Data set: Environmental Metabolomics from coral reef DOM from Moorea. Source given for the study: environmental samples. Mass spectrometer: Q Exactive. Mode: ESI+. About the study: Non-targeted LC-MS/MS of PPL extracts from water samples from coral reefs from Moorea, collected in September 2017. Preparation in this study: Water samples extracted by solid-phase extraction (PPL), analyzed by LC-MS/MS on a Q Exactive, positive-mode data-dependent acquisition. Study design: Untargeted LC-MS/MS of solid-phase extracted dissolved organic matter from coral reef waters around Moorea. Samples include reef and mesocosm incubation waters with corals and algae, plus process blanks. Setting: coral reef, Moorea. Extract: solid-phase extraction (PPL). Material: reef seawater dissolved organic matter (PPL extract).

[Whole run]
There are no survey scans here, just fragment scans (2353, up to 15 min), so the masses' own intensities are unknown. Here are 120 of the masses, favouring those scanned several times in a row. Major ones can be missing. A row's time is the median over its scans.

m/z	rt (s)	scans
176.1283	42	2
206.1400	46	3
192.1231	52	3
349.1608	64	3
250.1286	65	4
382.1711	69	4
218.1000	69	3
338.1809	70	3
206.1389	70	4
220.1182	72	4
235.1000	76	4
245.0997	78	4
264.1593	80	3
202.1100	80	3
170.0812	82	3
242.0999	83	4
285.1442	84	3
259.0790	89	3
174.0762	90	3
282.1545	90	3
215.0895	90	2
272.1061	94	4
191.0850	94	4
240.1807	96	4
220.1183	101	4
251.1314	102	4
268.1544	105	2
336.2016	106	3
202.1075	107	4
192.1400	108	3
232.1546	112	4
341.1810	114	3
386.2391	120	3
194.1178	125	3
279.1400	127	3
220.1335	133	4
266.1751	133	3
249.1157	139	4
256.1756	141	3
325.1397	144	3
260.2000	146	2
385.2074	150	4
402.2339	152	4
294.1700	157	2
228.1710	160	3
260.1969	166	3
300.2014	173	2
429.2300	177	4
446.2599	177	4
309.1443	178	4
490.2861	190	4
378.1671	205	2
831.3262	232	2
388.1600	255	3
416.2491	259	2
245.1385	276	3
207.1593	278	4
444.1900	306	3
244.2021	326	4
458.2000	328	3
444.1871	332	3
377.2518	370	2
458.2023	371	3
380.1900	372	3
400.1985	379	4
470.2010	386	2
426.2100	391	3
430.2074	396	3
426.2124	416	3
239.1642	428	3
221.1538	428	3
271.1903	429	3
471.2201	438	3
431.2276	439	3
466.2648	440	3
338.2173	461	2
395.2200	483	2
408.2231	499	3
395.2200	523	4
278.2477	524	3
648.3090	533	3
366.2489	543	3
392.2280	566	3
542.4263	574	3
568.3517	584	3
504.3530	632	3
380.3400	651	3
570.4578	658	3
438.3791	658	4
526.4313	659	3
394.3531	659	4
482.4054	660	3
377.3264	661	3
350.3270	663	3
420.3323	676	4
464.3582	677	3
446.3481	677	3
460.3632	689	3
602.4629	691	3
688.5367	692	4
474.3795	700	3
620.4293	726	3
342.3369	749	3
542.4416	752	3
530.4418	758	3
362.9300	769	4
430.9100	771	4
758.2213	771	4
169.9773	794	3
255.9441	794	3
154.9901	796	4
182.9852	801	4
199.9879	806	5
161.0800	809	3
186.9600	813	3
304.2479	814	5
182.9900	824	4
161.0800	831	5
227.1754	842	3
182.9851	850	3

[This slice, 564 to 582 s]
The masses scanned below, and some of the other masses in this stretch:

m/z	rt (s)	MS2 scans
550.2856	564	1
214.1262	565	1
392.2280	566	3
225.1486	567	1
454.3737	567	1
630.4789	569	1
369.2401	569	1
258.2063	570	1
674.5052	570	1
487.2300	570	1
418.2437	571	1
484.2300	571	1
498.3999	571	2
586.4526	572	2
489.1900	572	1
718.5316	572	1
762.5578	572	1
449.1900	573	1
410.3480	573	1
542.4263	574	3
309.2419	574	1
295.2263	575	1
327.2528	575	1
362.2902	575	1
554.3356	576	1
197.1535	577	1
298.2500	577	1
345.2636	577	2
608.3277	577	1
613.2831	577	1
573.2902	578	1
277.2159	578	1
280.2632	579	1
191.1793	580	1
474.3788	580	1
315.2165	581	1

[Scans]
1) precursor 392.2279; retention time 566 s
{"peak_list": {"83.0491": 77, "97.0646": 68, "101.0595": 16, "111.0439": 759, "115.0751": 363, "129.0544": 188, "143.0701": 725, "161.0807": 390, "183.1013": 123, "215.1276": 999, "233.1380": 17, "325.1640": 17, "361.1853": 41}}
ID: Likely formula C18H30O8 ([M+NH4]+, ion C18H34NO8+).
Structure candidates for C18H30O8 [M+NH4]+, most likely first:
COC(=O)CCCCC(=O)OCCCCOC(=O)CCCCC(=O)OC 27%
not listed 73%
Assigned peaks:
361.1853 C17H29O8+ (loss of CH5N)
215.1276 C11H19O4+
183.1013 C10H15O3+
161.0807 C7H13O4+
143.0701 C7H11O3+
129.0544 C6H9O3+
115.0751 C6H11O2+
111.0439 C6H7O2+
97.0646 C6H9O+
83.0491 C5H7O+

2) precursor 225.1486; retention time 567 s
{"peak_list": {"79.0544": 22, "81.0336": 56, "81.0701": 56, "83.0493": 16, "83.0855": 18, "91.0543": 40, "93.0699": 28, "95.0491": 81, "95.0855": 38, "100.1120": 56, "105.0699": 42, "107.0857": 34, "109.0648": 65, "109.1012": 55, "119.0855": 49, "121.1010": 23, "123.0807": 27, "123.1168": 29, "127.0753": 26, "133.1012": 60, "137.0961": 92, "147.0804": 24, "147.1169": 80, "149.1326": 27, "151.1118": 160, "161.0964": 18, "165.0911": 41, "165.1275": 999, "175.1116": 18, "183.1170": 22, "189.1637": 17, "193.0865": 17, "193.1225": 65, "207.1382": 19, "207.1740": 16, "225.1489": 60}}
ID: Likely formula C13H20O3 ([M+H]+, ion C13H21O3+).
Assigned peaks:
225.1489 precursor
193.1225 C12H17O2+ (loss of CH4O)
165.1275 C11H17O+ (loss of C2H4O2)
165.0911 C10H13O2+ (loss of C3H8O)
151.1118 C10H15O+ (loss of C3H6O2)
147.1169 C11H15+ (loss of C2H6O3)
137.0961 C9H13O+ (loss of C4H8O2)
133.1012 C10H13+ (loss of C3H8O3)
119.0855 C9H11+
109.1012 C8H13+
109.0648 C7H9O+
105.0699 C8H9+
95.0491 C6H7O+
91.0543 C7H7+
81.0701 C6H9+
81.0336 C5H5O+

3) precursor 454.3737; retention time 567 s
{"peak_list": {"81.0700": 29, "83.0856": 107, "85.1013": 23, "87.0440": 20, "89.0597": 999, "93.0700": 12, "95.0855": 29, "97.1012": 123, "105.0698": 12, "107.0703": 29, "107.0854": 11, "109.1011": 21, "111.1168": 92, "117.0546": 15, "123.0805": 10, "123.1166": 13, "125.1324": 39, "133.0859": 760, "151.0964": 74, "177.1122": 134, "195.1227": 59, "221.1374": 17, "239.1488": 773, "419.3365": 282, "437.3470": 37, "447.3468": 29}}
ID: Tentatively CCCCCCCCCCCOCCOCCOCCOCCOCCOCCO or a related isomer (C23H48O7, [M+NH4]+).
Assigned peaks:
419.3365 C23H47O6+ (loss of H2O + NH3)
239.1488 C10H23O6+
195.1227 C8H19O5+
177.1122 C8H17O4+
151.0964 C6H15O4+
133.0859 C6H13O3+
111.1168 C8H15+
97.1012 C7H13+
89.0597 C4H9O2+
83.0856 C6H11+

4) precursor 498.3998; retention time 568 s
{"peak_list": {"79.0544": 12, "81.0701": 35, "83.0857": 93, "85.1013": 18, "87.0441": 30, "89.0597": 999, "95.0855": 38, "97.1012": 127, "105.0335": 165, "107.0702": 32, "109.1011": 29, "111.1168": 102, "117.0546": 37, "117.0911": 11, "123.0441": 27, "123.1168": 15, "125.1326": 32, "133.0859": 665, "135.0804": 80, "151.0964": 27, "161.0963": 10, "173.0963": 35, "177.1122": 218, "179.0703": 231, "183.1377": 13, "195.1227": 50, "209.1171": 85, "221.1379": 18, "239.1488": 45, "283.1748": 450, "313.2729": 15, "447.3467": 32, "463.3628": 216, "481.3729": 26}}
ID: Likely formula C25H52O8 ([M+NH4]+, ion C25H56NO8+).
Assigned peaks:
463.3628 C25H51O7+ (loss of H2O + NH3)
283.1748 C12H27O7+
239.1488 C10H23O6+
209.1171 C12H17O3+
195.1227 C8H19O5+
179.0703 C10H11O3+
177.1122 C8H17O4+
135.0804 C9H11O+
133.0859 C6H13O3+
111.1168 C8H15+
105.0335 C7H5O+
97.1012 C7H13+
89.0597 C4H9O2+
83.0857 C6H11+

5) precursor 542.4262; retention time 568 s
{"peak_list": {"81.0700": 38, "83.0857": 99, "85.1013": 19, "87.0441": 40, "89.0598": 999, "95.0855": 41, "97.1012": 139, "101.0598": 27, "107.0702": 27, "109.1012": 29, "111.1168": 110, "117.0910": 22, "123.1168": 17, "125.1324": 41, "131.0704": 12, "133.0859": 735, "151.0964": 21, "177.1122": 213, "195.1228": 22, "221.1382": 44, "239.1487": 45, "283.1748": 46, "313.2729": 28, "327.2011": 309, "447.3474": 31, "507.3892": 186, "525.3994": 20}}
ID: Likely formula C27H56O9 ([M+NH4]+, ion C27H60NO9+).
Assigned peaks:
507.3892 C27H55O8+ (loss of H2O + NH3)
327.2011 C14H31O8+
283.1748 C12H27O7+
239.1487 C10H23O6+
221.1382 C10H21O5+
177.1122 C8H17O4+
133.0859 C6H13O3+
125.1324 C9H17+
111.1168 C8H15+
97.1012 C7H13+
95.0855 C7H11+
89.0598 C4H9O2+
83.0857 C6H11+

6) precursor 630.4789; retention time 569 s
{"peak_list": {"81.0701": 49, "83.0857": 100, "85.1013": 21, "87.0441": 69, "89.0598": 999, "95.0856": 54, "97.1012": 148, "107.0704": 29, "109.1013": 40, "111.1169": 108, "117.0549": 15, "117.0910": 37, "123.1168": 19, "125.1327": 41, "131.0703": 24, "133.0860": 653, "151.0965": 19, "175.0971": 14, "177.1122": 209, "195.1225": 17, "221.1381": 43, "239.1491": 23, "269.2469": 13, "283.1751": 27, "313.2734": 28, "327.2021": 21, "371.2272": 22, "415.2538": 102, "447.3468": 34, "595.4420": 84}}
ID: Likely formula C31H64O11 ([M+NH4]+, ion C31H68NO11+).
Structure candidates for C31H64O11 [M+NH4]+, most likely first:
CCCCCCCCCCCOCCOCCOCCOCCOCCOCCOCCOCCOCCOCCO 35%
CCCCCC(CCCCC)OCCOCCOCCOCCOCCOCCOCCOCCOCCOCCO 7%
not listed 58%
Assigned peaks:
595.4420 C31H63O10+ (loss of H2O + NH3)
415.2538 C18H39O10+
221.1381 C10H21O5+
177.1122 C8H17O4+
133.0860 C6H13O3+
125.1327 C9H17+
111.1169 C8H15+
97.1012 C7H13+
95.0856 C7H11+
89.0598 C4H9O2+
87.0441 C4H7O2+
83.0857 C6H11+
81.0701 C6H9+

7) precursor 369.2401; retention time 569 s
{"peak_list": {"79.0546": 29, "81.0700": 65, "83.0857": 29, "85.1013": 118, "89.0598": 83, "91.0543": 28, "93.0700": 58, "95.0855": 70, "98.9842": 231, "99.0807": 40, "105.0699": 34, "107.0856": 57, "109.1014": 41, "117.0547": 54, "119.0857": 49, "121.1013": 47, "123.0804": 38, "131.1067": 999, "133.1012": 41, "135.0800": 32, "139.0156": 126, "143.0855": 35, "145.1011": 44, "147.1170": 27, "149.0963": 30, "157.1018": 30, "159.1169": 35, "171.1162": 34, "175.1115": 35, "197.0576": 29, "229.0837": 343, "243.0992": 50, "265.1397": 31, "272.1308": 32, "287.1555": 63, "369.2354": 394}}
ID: Tentative composition C19H38KO4+. This ion alone may not settle the call.
Assigned peaks:
243.0992 C10H20KO4+
229.0837 C9H18KO4+
145.1011 C11H13+
139.0156 C5H8KO2+
133.1012 C10H13+
131.1067 C7H15O2+
121.1013 C9H13+
119.0857 C9H11+
117.0547 C5H9O3+
109.1014 C8H13+
107.0856 C8H11+
98.9842 C2H4KO2+
95.0855 C7H11+
93.0700 C7H9+
85.1013 C6H13+
81.0700 C6H9+

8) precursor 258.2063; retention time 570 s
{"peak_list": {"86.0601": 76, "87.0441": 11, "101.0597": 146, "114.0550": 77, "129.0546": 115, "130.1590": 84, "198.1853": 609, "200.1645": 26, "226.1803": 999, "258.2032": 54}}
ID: Likely formula C14H27NO3 ([M+H]+, ion C14H28NO3+). Likely class: Fatty Acyls.
Structure candidates for C14H27NO3 [M+H]+, most likely first:
CCCCN(CCCC)C(=O)CCCC(=O)OC (in silico) 19%
not listed 81%
Assigned peaks:
226.1803 C13H24NO2+ (loss of CH4O)
198.1853 C12H24NO+ (loss of C2H4O2)
130.1590 C8H20N+
129.0546 C6H9O3+
114.0550 C5H8NO2+
101.0597 C5H9O2+
86.0601 C4H8NO+

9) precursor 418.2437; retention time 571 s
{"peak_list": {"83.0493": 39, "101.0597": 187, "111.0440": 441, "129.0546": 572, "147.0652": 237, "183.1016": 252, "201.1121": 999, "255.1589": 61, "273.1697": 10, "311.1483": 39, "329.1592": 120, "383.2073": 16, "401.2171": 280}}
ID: Composition C20H36NO8+; not identified further.
Assigned peaks:
401.2171 C20H33O8+ (loss of NH3)
329.1592 C16H25O7+ (loss of C4H11NO)
255.1589 C14H23O4+
201.1121 C10H17O4+
183.1016 C10H15O3+
147.0652 C6H11O4+
129.0546 C6H9O3+
111.0440 C6H7O2+
101.0597 C5H9O2+

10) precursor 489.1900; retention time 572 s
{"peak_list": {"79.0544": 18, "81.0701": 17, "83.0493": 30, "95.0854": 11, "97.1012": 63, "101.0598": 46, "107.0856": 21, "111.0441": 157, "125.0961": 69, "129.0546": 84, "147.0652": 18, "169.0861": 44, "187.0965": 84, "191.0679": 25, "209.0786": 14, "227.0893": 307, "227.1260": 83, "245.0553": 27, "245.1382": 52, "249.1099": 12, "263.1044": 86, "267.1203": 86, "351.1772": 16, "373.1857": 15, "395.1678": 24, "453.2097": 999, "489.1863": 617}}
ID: Small ions: 129.0546 C6H9O3+, 125.0961 C8H13O+, 111.0441 C6H7O2+, 97.1012 C7H13+.

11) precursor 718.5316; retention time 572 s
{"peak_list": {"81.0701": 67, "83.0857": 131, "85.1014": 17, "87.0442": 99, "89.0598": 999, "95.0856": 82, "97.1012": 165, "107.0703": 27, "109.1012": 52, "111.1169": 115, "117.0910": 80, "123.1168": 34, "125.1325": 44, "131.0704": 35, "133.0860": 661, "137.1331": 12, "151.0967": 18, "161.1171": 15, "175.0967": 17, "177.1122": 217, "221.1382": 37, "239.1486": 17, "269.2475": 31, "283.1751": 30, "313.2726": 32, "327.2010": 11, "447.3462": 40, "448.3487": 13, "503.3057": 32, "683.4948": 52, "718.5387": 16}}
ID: Likely formula C35H72O13 ([M+NH4]+, ion C35H76NO13+). This scan alone may not settle the call.
Structure candidates for C35H72O13 [M+NH4]+, most likely first:
CC(O)COC(C)COC(C)COC(C)COC(C)COC(C)COC(C)COC(C)COC(C)COC(C)COC(C)COCCO (in silico) 10%
CC(CO)OCC(C)OCC(C)OCC(C)OCC(C)OCC(C)OCC(C)OCC(C)OCC(C)OCC(C)OCC(C)OCCO (in silico) 4%
not listed 86%
Assigned peaks:
718.5387 precursor
683.4948 C35H71O12+ (loss of H2O + NH3)
177.1122 C8H17O4+
133.0860 C6H13O3+
125.1325 C9H17+
117.0910 C6H13O2+
111.1169 C8H15+
109.1012 C8H13+
97.1012 C7H13+
95.0856 C7H11+
89.0598 C4H9O2+
87.0442 C4H7O2+
83.0857 C6H11+
81.0701 C6H9+

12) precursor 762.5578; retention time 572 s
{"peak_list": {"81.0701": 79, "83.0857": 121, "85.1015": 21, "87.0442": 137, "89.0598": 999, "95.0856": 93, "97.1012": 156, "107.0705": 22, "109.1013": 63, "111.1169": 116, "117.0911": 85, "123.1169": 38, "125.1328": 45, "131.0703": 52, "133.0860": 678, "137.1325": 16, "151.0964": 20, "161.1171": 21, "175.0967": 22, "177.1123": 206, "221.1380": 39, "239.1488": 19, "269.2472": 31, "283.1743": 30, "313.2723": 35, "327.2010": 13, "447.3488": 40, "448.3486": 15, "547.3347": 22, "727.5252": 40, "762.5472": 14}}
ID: Tentative composition C37H80NO14+.
Assigned peaks:
177.1123 C8H17O4+
133.0860 C6H13O3+
131.0703 C6H11O3+
125.1328 C9H17+
117.0911 C6H13O2+
111.1169 C8H15+
109.1013 C8H13+
97.1012 C7H13+
95.0856 C7H11+
89.0598 C4H9O2+
87.0442 C4H7O2+
83.0857 C6H11+
81.0701 C6H9+

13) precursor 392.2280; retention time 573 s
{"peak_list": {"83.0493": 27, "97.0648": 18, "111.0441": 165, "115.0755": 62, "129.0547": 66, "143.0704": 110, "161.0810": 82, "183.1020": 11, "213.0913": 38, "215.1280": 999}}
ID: Likely formula C18H30O8 ([M+NH4]+, ion C18H34NO8+).
Structure candidates for C18H30O8 [M+NH4]+, most likely first:
COC(=O)CCCCC(=O)OCCCCOC(=O)CCCCC(=O)OC 27%
not listed 73%
Assigned peaks:
215.1280 C11H19O4+
161.0810 C7H13O4+
143.0704 C7H11O3+
129.0547 C6H9O3+
115.0755 C6H11O2+
111.0441 C6H7O2+

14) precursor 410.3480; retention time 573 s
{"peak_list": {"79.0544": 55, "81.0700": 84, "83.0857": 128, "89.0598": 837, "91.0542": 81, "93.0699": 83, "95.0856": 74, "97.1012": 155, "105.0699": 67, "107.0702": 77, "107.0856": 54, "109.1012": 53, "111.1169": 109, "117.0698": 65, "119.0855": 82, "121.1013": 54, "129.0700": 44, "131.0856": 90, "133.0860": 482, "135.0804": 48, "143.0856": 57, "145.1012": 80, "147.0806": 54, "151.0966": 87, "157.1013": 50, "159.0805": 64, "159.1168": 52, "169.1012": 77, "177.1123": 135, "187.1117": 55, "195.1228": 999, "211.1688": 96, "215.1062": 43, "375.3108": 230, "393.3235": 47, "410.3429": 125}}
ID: Likely formula C21H44O6 ([M+NH4]+, ion C21H48NO6+).
Assigned peaks:
410.3429 precursor
375.3108 C21H43O5+ (loss of H2O + NH3)
211.1688 C13H23O2+
195.1228 C8H19O5+
159.1168 C12H15+
157.1013 C12H13+
151.0966 C6H15O4+
147.0806 C10H11O+
145.1012 C11H13+
143.0856 C11H11+
135.0804 C9H11O+
131.0856 C10H11+
129.0700 C10H9+
121.1013 C9H13+
119.0855 C9H11+
117.0698 C9H9+
111.1169 C8H15+
109.1012 C8H13+
107.0856 C8H11+
107.0702 C4H11O3+
105.0699 C8H9+
97.1012 C7H13+
95.0856 C7H11+
93.0699 C7H9+
91.0542 C7H7+
83.0857 C6H11+
81.0700 C6H9+
79.0544 C6H7+

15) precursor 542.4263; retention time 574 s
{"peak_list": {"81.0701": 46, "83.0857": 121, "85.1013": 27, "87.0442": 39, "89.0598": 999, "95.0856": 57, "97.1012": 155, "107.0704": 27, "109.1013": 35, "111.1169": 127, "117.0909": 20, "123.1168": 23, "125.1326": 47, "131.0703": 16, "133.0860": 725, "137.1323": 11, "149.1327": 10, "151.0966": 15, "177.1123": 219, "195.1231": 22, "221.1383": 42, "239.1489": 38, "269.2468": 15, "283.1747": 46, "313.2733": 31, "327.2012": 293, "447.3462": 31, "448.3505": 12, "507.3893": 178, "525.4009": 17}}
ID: Likely formula C27H56O9 ([M+NH4]+, ion C27H60NO9+).
Assigned peaks:
507.3893 C27H55O8+ (loss of H2O + NH3)
327.2012 C14H31O8+
283.1747 C12H27O7+
221.1383 C10H21O5+
177.1123 C8H17O4+
133.0860 C6H13O3+
125.1326 C9H17+
111.1169 C8H15+
97.1012 C7H13+
95.0856 C7H11+
89.0598 C4H9O2+
83.0857 C6H11+
81.0701 C6H9+

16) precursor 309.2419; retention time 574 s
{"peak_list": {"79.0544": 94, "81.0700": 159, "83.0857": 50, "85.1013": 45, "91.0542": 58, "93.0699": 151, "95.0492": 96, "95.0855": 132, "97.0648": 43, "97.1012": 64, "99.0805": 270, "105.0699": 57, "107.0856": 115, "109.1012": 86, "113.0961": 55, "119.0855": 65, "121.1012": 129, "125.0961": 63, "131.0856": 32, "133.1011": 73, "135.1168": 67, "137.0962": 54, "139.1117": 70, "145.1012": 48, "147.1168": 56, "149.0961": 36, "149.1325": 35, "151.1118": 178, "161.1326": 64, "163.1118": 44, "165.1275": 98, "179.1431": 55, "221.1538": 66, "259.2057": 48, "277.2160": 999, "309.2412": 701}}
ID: Composition C19H33O3+; not identified further. Likely class: Fatty Acyls.
Assigned peaks:
309.2412 precursor
277.2160 C18H29O2+ (loss of CH4O)
259.2057 C18H27O+
221.1538 C14H21O2+ (loss of C5H12O)
179.1431 C12H19O+
165.1275 C11H17O+
163.1118 C11H15O+
161.1326 C12H17+
151.1118 C10H15O+
147.1168 C11H15+
145.1012 C11H13+
139.1117 C9H15O+
137.0962 C9H13O+
135.1168 C10H15+
133.1011 C10H13+
125.0961 C8H13O+
121.1012 C9H13+
119.0855 C9H11+
113.0961 C7H13O+
109.1012 C8H13+
107.0856 C8H11+
105.0699 C8H9+
99.0805 C6H11O+
97.1012 C7H13+
97.0648 C6H9O+
95.0855 C7H11+
95.0492 C6H7O+
93.0699 C7H9+
91.0542 C7H7+
85.1013 C6H13+
83.0857 C6H11+
81.0700 C6H9+
79.0544 C6H7+

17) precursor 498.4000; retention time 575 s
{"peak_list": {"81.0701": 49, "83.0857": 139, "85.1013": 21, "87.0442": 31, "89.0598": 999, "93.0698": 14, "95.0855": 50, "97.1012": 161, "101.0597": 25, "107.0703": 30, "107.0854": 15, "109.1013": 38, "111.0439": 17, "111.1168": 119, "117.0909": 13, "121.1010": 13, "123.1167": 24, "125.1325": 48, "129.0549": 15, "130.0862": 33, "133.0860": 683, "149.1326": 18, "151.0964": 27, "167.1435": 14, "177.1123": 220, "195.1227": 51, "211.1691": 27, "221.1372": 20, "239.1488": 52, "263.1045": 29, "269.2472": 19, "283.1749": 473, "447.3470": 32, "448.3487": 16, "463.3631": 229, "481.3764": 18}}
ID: Likely formula C25H52O8 ([M+NH4]+, ion C25H56NO8+).
Assigned peaks:
463.3631 C25H51O7+ (loss of H2O + NH3)
283.1749 C12H27O7+
239.1488 C10H23O6+
195.1227 C8H19O5+
177.1123 C8H17O4+
133.0860 C6H13O3+
125.1325 C9H17+
111.1168 C8H15+
97.1012 C7H13+
95.0855 C7H11+
89.0598 C4H9O2+
83.0857 C6H11+
81.0701 C6H9+

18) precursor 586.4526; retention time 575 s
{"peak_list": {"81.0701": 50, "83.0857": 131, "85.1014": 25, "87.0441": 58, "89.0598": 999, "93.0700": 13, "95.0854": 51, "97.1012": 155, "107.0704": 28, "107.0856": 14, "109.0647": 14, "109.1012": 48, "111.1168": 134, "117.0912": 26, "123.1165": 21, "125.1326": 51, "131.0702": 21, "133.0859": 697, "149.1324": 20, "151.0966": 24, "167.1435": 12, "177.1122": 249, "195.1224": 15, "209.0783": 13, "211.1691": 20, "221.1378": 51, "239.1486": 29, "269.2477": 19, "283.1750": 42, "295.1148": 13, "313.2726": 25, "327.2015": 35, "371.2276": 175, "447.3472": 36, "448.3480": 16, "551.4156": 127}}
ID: Likely formula C29H60O10 ([M+NH4]+, ion C29H64NO10+).
Structure candidates for C29H60O10 [M+NH4]+, most likely first:
CCCCCCCCCCCC(O)COCCOCCOCCOCCOCCOCCOCCOCCO (in silico) 11%
CCCCCCCCCCCOCCOCCOCCOCCOCCOCCOCCOCCOCCO 5%
not listed 84%
Assigned peaks:
551.4156 C29H59O9+ (loss of H2O + NH3)
371.2276 C16H35O9+
283.1750 C12H27O7+
221.1378 C10H21O5+
177.1122 C8H17O4+
133.0859 C6H13O3+
125.1326 C9H17+
111.1168 C8H15+
109.1012 C8H13+
97.1012 C7H13+
95.0854 C7H11+
89.0598 C4H9O2+
87.0441 C4H7O2+
83.0857 C6H11+
81.0701 C6H9+

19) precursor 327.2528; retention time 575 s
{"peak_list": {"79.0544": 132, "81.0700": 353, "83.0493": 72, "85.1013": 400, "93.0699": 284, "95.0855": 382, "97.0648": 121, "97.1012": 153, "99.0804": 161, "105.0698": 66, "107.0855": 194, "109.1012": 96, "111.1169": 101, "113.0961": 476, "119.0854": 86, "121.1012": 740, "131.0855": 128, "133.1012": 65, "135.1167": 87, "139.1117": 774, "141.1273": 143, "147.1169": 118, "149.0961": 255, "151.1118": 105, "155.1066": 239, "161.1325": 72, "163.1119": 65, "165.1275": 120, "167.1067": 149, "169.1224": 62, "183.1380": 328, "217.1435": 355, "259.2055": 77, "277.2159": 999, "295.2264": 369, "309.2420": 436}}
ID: Likely formula C19H34O4 ([M+H]+, ion C19H35O4+). Likely class: Fatty Acyls.
Assigned peaks:
309.2420 C19H33O3+ (loss of H2O)
295.2264 C18H31O3+ (loss of CH4O)
277.2159 C18H29O2+
259.2055 C18H27O+
217.1435 C11H21O4+
183.1380 C11H19O2+
169.1224 C10H17O2+
167.1067 C10H15O2+
165.1275 C11H17O+
163.1119 C11H15O+
161.1325 C12H17+
155.1066 C9H15O2+
151.1118 C10H15O+
149.0961 C10H13O+
147.1169 C11H15+
141.1273 C9H17O+
139.1117 C9H15O+
135.1167 C10H15+
133.1012 C10H13+
131.0855 C10H11+
121.1012 C9H13+
119.0854 C9H11+
113.0961 C7H13O+
111.1169 C8H15+
109.1012 C8H13+
107.0855 C8H11+
105.0698 C8H9+
99.0804 C6H11O+
97.1012 C7H13+
97.0648 C6H9O+
95.0855 C7H11+
93.0699 C7H9+
85.1013 C6H13+
83.0493 C5H7O+
81.0700 C6H9+
79.0544 C6H7+

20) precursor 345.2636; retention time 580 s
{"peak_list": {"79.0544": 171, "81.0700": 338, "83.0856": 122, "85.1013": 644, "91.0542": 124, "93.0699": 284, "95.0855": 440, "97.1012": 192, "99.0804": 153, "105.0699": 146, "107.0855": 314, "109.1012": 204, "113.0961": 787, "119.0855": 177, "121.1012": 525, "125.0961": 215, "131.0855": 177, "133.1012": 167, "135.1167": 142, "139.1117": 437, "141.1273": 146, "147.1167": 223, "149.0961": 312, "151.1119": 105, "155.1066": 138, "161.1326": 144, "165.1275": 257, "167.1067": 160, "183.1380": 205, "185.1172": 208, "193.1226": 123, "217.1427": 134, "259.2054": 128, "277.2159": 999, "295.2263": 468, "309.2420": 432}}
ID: A weak lead: FA 18:1;O3 methyl ester, C19H36O5, [M+H]+.
Assigned peaks:
309.2420 C19H33O3+ (loss of 2 H2O)
295.2263 C18H31O3+
277.2159 C18H29O2+
259.2054 C18H27O+
217.1427 C11H21O4+
185.1172 C10H17O3+
183.1380 C11H19O2+
167.1067 C10H15O2+
165.1275 C11H17O+
161.1326 C12H17+
155.1066 C9H15O2+
151.1119 C10H15O+
149.0961 C10H13O+
147.1167 C11H15+
141.1273 C9H17O+
139.1117 C9H15O+
135.1167 C10H15+
133.1012 C10H13+
131.0855 C10H11+
125.0961 C8H13O+
121.1012 C9H13+
119.0855 C9H11+
113.0961 C7H13O+
109.1012 C8H13+
107.0855 C8H11+
105.0699 C8H9+
99.0804 C6H11O+
97.1012 C7H13+
95.0855 C7H11+
93.0699 C7H9+
91.0542 C7H7+
85.1013 C6H13+
83.0856 C6H11+
81.0700 C6H9+
79.0544 C6H7+

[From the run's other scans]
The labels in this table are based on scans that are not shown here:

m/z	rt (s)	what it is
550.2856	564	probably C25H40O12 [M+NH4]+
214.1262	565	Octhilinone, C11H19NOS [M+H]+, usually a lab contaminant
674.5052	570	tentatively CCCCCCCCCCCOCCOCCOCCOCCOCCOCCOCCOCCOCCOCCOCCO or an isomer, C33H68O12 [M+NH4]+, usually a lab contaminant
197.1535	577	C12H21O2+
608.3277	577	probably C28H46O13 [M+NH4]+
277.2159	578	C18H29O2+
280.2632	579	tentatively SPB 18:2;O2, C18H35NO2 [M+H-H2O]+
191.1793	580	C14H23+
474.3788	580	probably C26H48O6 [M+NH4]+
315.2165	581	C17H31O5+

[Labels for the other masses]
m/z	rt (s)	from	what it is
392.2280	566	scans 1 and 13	probably C18H30O8 [M+NH4]+
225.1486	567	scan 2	probably C13H20O3 [M+H]+
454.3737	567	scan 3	tentatively CCCCCCCCCCCOCCOCCOCCOCCOCCOCCO or an isomer, C23H48O7 [M+NH4]+, usually a lab contaminant
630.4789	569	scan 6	probably C31H64O11 [M+NH4]+, in a PEG-type series, so probably a contaminant
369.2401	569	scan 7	tentatively C19H38KO4+
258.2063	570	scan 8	probably C14H27NO3 [M+H]+
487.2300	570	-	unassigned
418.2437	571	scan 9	C20H36NO8+
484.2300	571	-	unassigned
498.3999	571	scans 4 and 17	probably C25H52O8 [M+NH4]+, in a PEG-type series, so probably a contaminant
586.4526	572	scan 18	probably C29H60O10 [M+NH4]+, in a PEG-type series, so probably a contaminant
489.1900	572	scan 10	unassigned
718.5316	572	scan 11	probably C35H72O13 [M+NH4]+, in a PEG-type series, so probably a contaminant
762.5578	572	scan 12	tentatively C37H80NO14+, in a PEG-type series, so probably a contaminant
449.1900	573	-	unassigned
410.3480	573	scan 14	probably C21H44O6 [M+NH4]+, in a PEG-type series, so probably a contaminant
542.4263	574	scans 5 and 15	probably C27H56O9 [M+NH4]+, in a PEG-type series, so probably a contaminant
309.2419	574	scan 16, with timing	probably [M+H-2H2O]+ of the molecule that gives 345.2636 (tentatively FA 18:1;O3 methyl ester)
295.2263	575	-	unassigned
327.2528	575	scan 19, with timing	probably [M+H-H2O]+ of the molecule that gives 345.2636 (tentatively FA 18:1;O3 methyl ester)
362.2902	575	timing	probably [M+NH4]+ of the molecule that gives 345.2636 (tentatively FA 18:1;O3 methyl ester)
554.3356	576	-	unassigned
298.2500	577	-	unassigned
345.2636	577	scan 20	tentatively FA 18:1;O3 methyl ester, C19H36O5 [M+H]+
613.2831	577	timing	probably [M+Na]+ of the molecule that gives 608.3277 (C28H46O13)
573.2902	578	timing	probably [M+H-H2O]+ of the molecule that gives 608.3277 (C28H46O13)

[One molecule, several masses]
- At 577 s, 4 masses probably come from one molecule, tentatively FA 18:1;O3 methyl ester (C19H36O5): 345.2636 [M+H]+, 362.2902 [M+NH4]+, 327.2528 [M+H-H2O]+ and 309.2419 [M+H-2H2O]+.
- At 577 s, 3 masses probably come from one molecule, C28H46O13: 608.3277 [M+NH4]+, 613.2831 [M+Na]+ and 573.2902 [M+H-H2O]+.